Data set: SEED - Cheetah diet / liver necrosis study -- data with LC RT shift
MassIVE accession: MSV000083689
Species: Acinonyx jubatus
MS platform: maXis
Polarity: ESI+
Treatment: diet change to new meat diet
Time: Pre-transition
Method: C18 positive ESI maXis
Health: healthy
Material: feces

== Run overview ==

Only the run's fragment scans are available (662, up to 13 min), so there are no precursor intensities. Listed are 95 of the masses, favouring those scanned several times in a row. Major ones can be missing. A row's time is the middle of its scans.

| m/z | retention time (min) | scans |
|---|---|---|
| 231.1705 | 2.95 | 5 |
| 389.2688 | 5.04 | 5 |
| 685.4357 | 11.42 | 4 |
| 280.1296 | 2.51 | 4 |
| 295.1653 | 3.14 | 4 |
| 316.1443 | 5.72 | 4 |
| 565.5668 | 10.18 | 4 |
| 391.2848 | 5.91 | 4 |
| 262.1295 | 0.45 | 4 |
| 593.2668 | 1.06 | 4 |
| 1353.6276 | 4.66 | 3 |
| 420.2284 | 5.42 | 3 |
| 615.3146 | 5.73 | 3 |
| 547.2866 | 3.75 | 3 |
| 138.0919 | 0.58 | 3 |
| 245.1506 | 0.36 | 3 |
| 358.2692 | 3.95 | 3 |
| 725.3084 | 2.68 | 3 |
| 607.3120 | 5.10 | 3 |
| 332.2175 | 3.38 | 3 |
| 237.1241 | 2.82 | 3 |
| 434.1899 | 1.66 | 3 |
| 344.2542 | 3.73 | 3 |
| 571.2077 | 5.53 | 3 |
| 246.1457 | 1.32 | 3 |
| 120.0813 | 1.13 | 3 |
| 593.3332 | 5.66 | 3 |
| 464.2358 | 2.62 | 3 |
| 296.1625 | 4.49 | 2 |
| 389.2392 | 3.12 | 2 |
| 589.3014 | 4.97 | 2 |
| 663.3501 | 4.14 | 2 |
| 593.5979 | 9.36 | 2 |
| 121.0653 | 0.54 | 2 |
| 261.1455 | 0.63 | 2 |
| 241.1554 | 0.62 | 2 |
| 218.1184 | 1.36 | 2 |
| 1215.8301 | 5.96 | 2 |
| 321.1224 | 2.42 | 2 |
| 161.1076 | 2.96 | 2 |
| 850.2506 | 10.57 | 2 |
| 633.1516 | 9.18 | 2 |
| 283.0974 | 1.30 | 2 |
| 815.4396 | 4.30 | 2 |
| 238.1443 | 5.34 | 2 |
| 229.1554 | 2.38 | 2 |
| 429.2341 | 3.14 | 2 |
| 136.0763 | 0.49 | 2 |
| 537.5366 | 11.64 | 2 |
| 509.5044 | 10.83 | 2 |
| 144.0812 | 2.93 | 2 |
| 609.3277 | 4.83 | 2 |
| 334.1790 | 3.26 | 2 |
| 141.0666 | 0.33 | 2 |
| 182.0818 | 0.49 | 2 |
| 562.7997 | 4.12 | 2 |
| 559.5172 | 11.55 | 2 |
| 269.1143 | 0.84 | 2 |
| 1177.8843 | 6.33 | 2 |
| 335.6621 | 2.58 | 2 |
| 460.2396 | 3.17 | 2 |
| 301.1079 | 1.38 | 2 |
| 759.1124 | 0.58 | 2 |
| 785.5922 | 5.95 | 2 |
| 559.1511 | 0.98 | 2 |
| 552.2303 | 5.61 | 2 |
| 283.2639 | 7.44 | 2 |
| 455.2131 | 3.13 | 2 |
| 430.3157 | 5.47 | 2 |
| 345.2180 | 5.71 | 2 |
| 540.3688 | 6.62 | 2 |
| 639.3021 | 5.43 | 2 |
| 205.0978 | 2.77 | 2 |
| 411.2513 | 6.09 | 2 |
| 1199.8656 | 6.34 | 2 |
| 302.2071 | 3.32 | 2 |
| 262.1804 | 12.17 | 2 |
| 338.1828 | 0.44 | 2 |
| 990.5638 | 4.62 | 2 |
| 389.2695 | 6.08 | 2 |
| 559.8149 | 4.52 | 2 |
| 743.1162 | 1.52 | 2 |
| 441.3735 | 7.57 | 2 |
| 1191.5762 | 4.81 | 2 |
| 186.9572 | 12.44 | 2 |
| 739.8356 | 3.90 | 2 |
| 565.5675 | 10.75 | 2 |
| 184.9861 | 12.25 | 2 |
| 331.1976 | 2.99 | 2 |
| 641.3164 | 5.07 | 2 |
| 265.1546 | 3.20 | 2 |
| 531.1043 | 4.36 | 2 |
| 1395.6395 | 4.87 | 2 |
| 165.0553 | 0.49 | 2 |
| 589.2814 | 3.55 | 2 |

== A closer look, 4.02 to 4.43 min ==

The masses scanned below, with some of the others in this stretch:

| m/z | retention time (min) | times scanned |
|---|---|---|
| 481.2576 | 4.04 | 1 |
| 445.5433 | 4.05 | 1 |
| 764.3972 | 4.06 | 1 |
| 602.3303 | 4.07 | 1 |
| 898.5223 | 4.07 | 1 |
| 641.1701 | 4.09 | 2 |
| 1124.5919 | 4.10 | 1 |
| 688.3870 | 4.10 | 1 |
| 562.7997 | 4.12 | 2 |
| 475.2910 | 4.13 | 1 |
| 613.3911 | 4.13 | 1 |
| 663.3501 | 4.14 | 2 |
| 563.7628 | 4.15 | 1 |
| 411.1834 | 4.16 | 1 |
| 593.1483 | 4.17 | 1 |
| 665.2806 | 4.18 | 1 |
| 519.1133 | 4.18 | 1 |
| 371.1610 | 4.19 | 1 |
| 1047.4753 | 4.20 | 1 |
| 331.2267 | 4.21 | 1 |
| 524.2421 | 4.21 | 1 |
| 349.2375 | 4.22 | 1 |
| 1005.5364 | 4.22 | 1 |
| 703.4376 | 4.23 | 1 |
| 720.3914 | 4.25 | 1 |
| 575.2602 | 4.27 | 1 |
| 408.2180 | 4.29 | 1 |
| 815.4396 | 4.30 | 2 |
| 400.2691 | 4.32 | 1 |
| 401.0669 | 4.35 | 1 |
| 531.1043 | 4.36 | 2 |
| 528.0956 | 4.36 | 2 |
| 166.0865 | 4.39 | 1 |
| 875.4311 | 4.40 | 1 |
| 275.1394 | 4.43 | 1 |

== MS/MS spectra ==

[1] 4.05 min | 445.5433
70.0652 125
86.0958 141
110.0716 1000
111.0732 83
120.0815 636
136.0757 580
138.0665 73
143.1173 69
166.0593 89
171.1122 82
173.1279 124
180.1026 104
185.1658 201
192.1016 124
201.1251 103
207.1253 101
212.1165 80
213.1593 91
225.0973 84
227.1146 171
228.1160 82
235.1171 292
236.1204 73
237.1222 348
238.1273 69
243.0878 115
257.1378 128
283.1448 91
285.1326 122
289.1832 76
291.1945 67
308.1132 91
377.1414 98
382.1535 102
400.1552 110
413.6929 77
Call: By mass alone: 120.0815 C8H10N+, 86.0958 C5H12N+, 70.0652 C4H8N+. Commonly read as 120.0815 (phenylalanine immonium), though other structures fit. No confident formula. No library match.

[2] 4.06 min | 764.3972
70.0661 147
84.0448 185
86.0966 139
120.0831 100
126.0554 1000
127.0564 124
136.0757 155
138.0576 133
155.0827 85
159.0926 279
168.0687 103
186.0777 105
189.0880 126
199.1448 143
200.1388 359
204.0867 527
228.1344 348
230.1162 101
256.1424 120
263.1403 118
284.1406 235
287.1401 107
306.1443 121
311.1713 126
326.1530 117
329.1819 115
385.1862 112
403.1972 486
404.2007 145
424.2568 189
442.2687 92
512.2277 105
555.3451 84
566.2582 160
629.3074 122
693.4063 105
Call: By mass alone: 86.0966 C5H12N+, 84.0448 C4H6NO+, 70.0661 C4H8N+. Commonly read as 84.0448 (glutamate or glutamine fragment), though other structures fit. No confident formula. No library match.

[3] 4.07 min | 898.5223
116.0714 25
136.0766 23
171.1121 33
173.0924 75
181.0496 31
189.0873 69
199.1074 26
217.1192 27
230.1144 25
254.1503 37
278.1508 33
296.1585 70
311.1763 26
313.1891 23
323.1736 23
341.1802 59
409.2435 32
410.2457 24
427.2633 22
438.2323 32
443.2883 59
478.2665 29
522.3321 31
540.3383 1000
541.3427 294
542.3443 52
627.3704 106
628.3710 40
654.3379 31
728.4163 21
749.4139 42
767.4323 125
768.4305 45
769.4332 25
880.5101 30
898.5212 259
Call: Ion formula probably C41H72N9O13+.
Fragment ions:
  898.5212: C41H72N9O13+ precursor
  189.0873: C7H13N2O4+
  173.0924: C7H13N2O3+

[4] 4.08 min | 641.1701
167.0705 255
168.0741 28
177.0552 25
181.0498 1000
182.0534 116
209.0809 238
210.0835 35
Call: Ion formula probably C28H33O17+.
Fragment ions:
  209.0809: C11H13O4+
  181.0498: C9H9O4+
  167.0705: C9H11O3+

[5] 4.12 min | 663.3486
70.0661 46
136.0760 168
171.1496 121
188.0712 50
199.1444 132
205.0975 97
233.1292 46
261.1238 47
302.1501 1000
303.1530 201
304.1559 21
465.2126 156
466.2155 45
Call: [M+H]+ of C35H46N6O7; probably Tynorphin, CC(C)C(N)C(=O)NC(C(=O)NC(Cc1ccc(O)cc1)C(=O)N1CCCC1C(=O)NC(Cc1c[nH]c2ccccc12)C(=O)O)C(C)C or a near isomer. Likely class: Polypeptides.
Fragment ions:
  302.1501: C16H20N3O3+
  261.1238: C14H17N2O3+
  233.1292: C13H17N2O2+
  205.0975: C11H13N2O2+
  199.1444: C10H19N2O2+
  188.0712: C11H10NO2+
  171.1496: C9H19N2O+
  136.0760: C8H10NO+
  70.0661: C4H8N+

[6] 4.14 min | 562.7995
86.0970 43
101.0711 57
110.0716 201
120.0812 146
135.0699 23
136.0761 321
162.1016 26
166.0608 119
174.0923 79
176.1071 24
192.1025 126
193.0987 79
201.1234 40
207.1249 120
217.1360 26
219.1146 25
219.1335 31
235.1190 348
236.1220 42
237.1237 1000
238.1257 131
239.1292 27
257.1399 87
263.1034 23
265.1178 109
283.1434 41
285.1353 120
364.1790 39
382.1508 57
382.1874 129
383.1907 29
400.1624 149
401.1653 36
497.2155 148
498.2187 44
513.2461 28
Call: By mass alone: 120.0812 C8H10N+, 101.0711 C4H9N2O+. No confident formula. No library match.

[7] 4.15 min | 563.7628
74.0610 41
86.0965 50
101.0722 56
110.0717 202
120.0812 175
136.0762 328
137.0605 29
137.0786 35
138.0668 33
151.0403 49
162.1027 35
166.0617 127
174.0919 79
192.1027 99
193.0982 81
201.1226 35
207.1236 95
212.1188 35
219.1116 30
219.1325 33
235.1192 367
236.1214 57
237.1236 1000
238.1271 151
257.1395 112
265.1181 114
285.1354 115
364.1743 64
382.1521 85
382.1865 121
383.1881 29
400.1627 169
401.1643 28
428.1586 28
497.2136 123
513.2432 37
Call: By mass alone: 120.0812 C8H10N+, 101.0722 C4H9N2O+, 86.0965 C5H12N+. Commonly read as 120.0812 (phenylalanine immonium), though other structures fit. No confident formula. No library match.

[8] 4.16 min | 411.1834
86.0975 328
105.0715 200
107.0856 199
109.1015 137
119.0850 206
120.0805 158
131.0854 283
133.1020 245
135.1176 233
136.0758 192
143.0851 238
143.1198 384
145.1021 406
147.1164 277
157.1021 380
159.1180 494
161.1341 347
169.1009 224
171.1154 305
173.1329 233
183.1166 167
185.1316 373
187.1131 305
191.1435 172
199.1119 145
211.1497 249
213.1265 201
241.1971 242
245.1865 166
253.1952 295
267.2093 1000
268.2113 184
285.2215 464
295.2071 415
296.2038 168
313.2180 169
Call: By mass alone: 173.1329 C13H17+, 159.1180 C12H15+, 157.1021 C12H13+, 145.1021 C11H13+, 135.1176 C10H15+, 133.1020 C10H13+, 131.0854 C10H11+, 120.0805 C8H10N+, 109.1015 C8H13+, 107.0856 C8H11+, 86.0975 C5H12N+. Commonly read as 120.0805 (phenylalanine immonium), 86.0975 (leucine or isoleucine immonium), though other structures fit. No confident formula. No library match.

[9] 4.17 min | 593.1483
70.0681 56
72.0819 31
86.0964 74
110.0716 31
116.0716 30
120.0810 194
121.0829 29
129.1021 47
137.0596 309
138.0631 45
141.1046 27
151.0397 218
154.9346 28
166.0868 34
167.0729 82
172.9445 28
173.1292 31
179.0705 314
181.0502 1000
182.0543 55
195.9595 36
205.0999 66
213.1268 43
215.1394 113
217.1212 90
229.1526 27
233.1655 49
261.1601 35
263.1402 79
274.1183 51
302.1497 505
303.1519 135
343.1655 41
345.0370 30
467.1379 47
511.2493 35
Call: By mass alone: 120.0810 C8H10N+, 86.0964 C5H12N+. Commonly read as 120.0810 (phenylalanine immonium), though other structures fit. No confident formula. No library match.

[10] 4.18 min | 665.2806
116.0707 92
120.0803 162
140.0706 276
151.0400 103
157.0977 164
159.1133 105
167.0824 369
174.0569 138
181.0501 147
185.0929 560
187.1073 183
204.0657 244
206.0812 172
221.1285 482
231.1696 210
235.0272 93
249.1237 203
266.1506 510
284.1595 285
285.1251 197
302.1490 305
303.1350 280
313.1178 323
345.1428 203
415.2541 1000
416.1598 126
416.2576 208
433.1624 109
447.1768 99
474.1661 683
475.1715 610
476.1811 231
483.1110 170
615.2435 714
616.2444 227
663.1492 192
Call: Likely formula C34H40N4O10 ([M+H]+, ion C34H41N4O10+). Likely class: Tetrapyrroles and derivatives. A better scan would help confirm this.
Fragment ions:
  615.2435: C33H35N4O8+
  476.1811: C26H26N3O6+
  475.1715: C23H27N2O9+
  474.1661: C26H24N3O6+
  447.1768: C22H27N2O8+
  433.1624: C21H25N2O8+
  345.1428: C13H21N4O7+
  313.1178: C17H17N2O4+
  303.1350: C16H19N2O4+
  285.1251: C16H17N2O3+
  266.1506: C13H20N3O3+
  249.1237: C13H17N2O3+
  231.1696: C11H23N2O3+
  221.1285: C12H17N2O2+
  206.0812: C11H12NO3+
  204.0657: C11H10NO3+
  187.1073: C8H15N2O3+
  185.0929: C8H13N2O3+
  181.0501: C9H9O4+
  167.0824: C8H11N2O2+
  159.1133: C7H15N2O2+
  157.0977: C7H13N2O2+
  151.0400: C8H7O3+
  140.0706: C7H10NO2+
  120.0803: C8H10N+
  116.0707: C5H10NO2+

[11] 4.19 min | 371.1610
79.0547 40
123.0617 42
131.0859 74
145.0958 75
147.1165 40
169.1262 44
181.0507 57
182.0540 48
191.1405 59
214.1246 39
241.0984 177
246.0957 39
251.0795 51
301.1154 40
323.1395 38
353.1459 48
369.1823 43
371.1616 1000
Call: Ion formula probably C20H23N2O5+.
Fragment ions:
  371.1616: C20H23N2O5+ precursor
  323.1395: C19H19N2O3+ (loss of CH4O2)
  251.0795: C12H13NO5+•
  241.0984: C14H13N2O2+
  214.1246: C14H16NO+
  181.0507: C9H9O4+
  147.1165: C11H15+
  131.0859: C10H11+
  79.0547: C6H7+

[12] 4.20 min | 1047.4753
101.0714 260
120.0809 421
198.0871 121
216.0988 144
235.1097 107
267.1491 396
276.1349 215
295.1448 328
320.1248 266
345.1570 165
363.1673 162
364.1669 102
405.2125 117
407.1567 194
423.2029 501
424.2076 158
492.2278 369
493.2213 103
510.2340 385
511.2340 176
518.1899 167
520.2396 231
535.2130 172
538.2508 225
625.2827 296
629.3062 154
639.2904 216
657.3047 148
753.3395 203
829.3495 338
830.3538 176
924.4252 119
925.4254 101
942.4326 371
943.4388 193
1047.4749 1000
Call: By mass alone: 120.0809 C8H10N+, 101.0714 C4H9N2O+. Commonly read as 120.0809 (phenylalanine immonium), though other structures fit. No confident formula. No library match.

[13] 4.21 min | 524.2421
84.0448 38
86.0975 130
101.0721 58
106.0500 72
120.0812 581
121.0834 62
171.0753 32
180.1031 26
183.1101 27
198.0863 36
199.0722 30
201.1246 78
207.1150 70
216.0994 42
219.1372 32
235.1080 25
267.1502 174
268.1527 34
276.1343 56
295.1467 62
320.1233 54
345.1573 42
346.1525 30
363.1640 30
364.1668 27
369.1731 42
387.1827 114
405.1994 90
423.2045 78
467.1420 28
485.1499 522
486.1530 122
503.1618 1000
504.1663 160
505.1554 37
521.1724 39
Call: By mass alone: 120.0812 C8H10N+, 106.0500 C3H8NO3+, 101.0721 C4H9N2O+, 86.0975 C5H12N+. Commonly read as 120.0812 (phenylalanine immonium), though other structures fit. No confident formula. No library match.

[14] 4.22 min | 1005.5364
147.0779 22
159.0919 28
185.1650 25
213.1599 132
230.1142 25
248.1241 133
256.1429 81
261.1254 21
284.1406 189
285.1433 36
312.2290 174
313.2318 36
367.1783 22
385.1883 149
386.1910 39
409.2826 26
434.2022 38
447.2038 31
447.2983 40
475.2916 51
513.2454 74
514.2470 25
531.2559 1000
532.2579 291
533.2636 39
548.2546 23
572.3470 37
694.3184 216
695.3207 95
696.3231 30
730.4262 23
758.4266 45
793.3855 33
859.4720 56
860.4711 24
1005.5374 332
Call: Ion formula probably C50H73N10O12+.

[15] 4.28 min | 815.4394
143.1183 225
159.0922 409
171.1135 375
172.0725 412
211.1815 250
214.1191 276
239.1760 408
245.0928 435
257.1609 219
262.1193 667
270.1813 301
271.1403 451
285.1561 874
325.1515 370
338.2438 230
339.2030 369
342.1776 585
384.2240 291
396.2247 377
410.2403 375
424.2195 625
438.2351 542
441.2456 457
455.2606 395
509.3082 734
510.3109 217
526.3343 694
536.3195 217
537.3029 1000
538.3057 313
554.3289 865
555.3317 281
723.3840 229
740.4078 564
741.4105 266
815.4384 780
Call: Likely formula C38H58N10O10 ([M+H]+, ion C38H59N10O10+). Likely class: Polypeptides.
Fragment ions:
  815.4384: C38H59N10O10+ precursor
  740.4078: C36H54N9O8+ (loss of C2H5NO2)
  270.1813: C13H24N3O3+
  262.1193: C13H16N3O3+
  257.1609: C11H21N4O3+
  245.0928: C13H13N2O3+
  239.1760: C13H23N2O2+
  214.1191: C9H16N3O3+
  211.1815: C12H23N2O+
  172.0725: C6H10N3O3+
  171.1135: C8H15N2O2+
  159.0922: C10H11N2+
  143.1183: C7H15N2O+

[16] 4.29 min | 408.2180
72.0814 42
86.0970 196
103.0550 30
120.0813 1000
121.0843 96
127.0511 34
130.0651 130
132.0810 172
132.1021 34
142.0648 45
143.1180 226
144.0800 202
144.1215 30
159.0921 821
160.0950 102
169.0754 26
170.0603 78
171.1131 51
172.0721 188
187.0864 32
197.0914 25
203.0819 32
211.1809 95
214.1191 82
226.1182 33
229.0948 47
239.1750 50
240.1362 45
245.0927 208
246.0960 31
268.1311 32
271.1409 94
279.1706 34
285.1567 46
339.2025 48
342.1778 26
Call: By mass alone: 159.0921 C10H11N2+, 132.0810 C9H10N+, 130.0651 C9H8N+, 120.0813 C8H10N+, 86.0970 C5H12N+. Commonly read as 159.0921 (tryptophan immonium), 120.0813 (phenylalanine immonium), 86.0970 (leucine or isoleucine immonium), though other structures fit. No confident formula. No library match.

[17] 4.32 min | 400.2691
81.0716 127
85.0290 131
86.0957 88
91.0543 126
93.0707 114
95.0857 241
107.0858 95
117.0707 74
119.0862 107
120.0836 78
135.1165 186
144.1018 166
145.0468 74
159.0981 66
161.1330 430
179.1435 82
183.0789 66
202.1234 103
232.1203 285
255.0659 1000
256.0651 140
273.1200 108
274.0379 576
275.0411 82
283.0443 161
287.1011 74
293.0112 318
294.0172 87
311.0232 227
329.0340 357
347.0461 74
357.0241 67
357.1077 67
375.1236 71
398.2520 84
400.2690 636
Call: Ion formula probably C21H38NO6+. A better scan would help confirm this. Some main peaks are unassigned, so the spectrum may be mixed.

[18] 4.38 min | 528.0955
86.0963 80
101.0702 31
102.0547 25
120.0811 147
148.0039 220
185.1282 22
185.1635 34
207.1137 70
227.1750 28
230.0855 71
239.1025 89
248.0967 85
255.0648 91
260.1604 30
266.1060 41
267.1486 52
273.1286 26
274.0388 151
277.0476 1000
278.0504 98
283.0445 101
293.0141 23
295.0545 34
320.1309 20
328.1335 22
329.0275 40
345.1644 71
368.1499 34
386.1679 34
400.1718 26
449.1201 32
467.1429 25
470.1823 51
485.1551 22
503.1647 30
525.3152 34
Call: By mass alone: 120.0811 C8H10N+, 86.0963 C5H12N+. Candidate ion formulas, none certain: C16H22N3O17+, score 0.12. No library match.

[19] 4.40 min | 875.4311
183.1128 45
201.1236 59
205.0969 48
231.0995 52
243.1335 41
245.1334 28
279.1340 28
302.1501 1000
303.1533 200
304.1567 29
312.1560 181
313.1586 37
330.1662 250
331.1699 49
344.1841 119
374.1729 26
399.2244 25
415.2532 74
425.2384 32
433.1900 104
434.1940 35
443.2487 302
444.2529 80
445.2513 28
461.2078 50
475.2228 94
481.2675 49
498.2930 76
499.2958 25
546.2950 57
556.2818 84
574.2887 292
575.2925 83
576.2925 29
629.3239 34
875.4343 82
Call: Ion formula probably C41H63N8O11S+.
Fragment ions:
  875.4343: C41H63N8O11S+ precursor
  205.0969: C11H13N2O2+
  201.1236: C9H17N2O3+
  183.1128: C9H15N2O2+

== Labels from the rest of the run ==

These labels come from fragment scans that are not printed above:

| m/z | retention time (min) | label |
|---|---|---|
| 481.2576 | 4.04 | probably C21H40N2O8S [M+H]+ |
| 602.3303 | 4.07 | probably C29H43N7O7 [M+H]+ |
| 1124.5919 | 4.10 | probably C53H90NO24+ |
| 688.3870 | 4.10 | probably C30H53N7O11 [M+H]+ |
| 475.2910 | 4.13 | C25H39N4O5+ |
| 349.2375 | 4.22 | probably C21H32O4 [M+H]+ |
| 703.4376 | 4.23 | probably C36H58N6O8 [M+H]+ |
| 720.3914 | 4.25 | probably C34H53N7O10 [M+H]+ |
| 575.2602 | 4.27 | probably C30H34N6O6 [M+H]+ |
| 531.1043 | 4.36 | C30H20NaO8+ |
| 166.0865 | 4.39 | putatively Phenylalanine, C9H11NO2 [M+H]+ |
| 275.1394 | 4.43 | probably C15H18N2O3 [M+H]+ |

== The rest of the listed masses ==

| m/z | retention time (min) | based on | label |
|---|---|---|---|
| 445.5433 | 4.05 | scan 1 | unassigned |
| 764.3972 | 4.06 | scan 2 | unassigned |
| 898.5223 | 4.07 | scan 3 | tentatively C41H72N9O13+ |
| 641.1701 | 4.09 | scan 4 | tentatively C28H33O17+ |
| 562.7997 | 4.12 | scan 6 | unassigned |
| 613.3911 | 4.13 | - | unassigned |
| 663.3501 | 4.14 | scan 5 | likely Tynorphin or an isomer, C35H46N6O7 [M+H]+ |
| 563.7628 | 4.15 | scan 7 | unassigned |
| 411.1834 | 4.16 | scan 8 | unassigned |
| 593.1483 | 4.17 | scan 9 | unassigned |
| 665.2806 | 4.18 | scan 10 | probably C34H40N4O10 [M+H]+ |
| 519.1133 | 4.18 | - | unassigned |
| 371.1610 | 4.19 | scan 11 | tentatively C20H23N2O5+ |
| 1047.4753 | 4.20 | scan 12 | unassigned |
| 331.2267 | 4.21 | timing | probably [M+H-H2O]+ of the molecule that gives 349.2375 (C21H32O4) |
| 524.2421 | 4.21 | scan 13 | unassigned |
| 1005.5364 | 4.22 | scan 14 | tentatively C50H73N10O12+ |
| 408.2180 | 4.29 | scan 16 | unassigned |
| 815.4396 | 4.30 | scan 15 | probably C38H58N10O10 [M+H]+ |
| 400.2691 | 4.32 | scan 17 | tentatively C21H38NO6+ (the spectrum may be mixed) |
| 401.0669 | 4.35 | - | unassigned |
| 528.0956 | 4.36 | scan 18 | unassigned |
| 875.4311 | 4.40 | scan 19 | tentatively C41H63N8O11S+ |

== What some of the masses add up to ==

- At 4.22 min, 2 masses probably come from one molecule, C21H32O4: 349.2375 [M+H]+ and 331.2267 [M+H-H2O]+.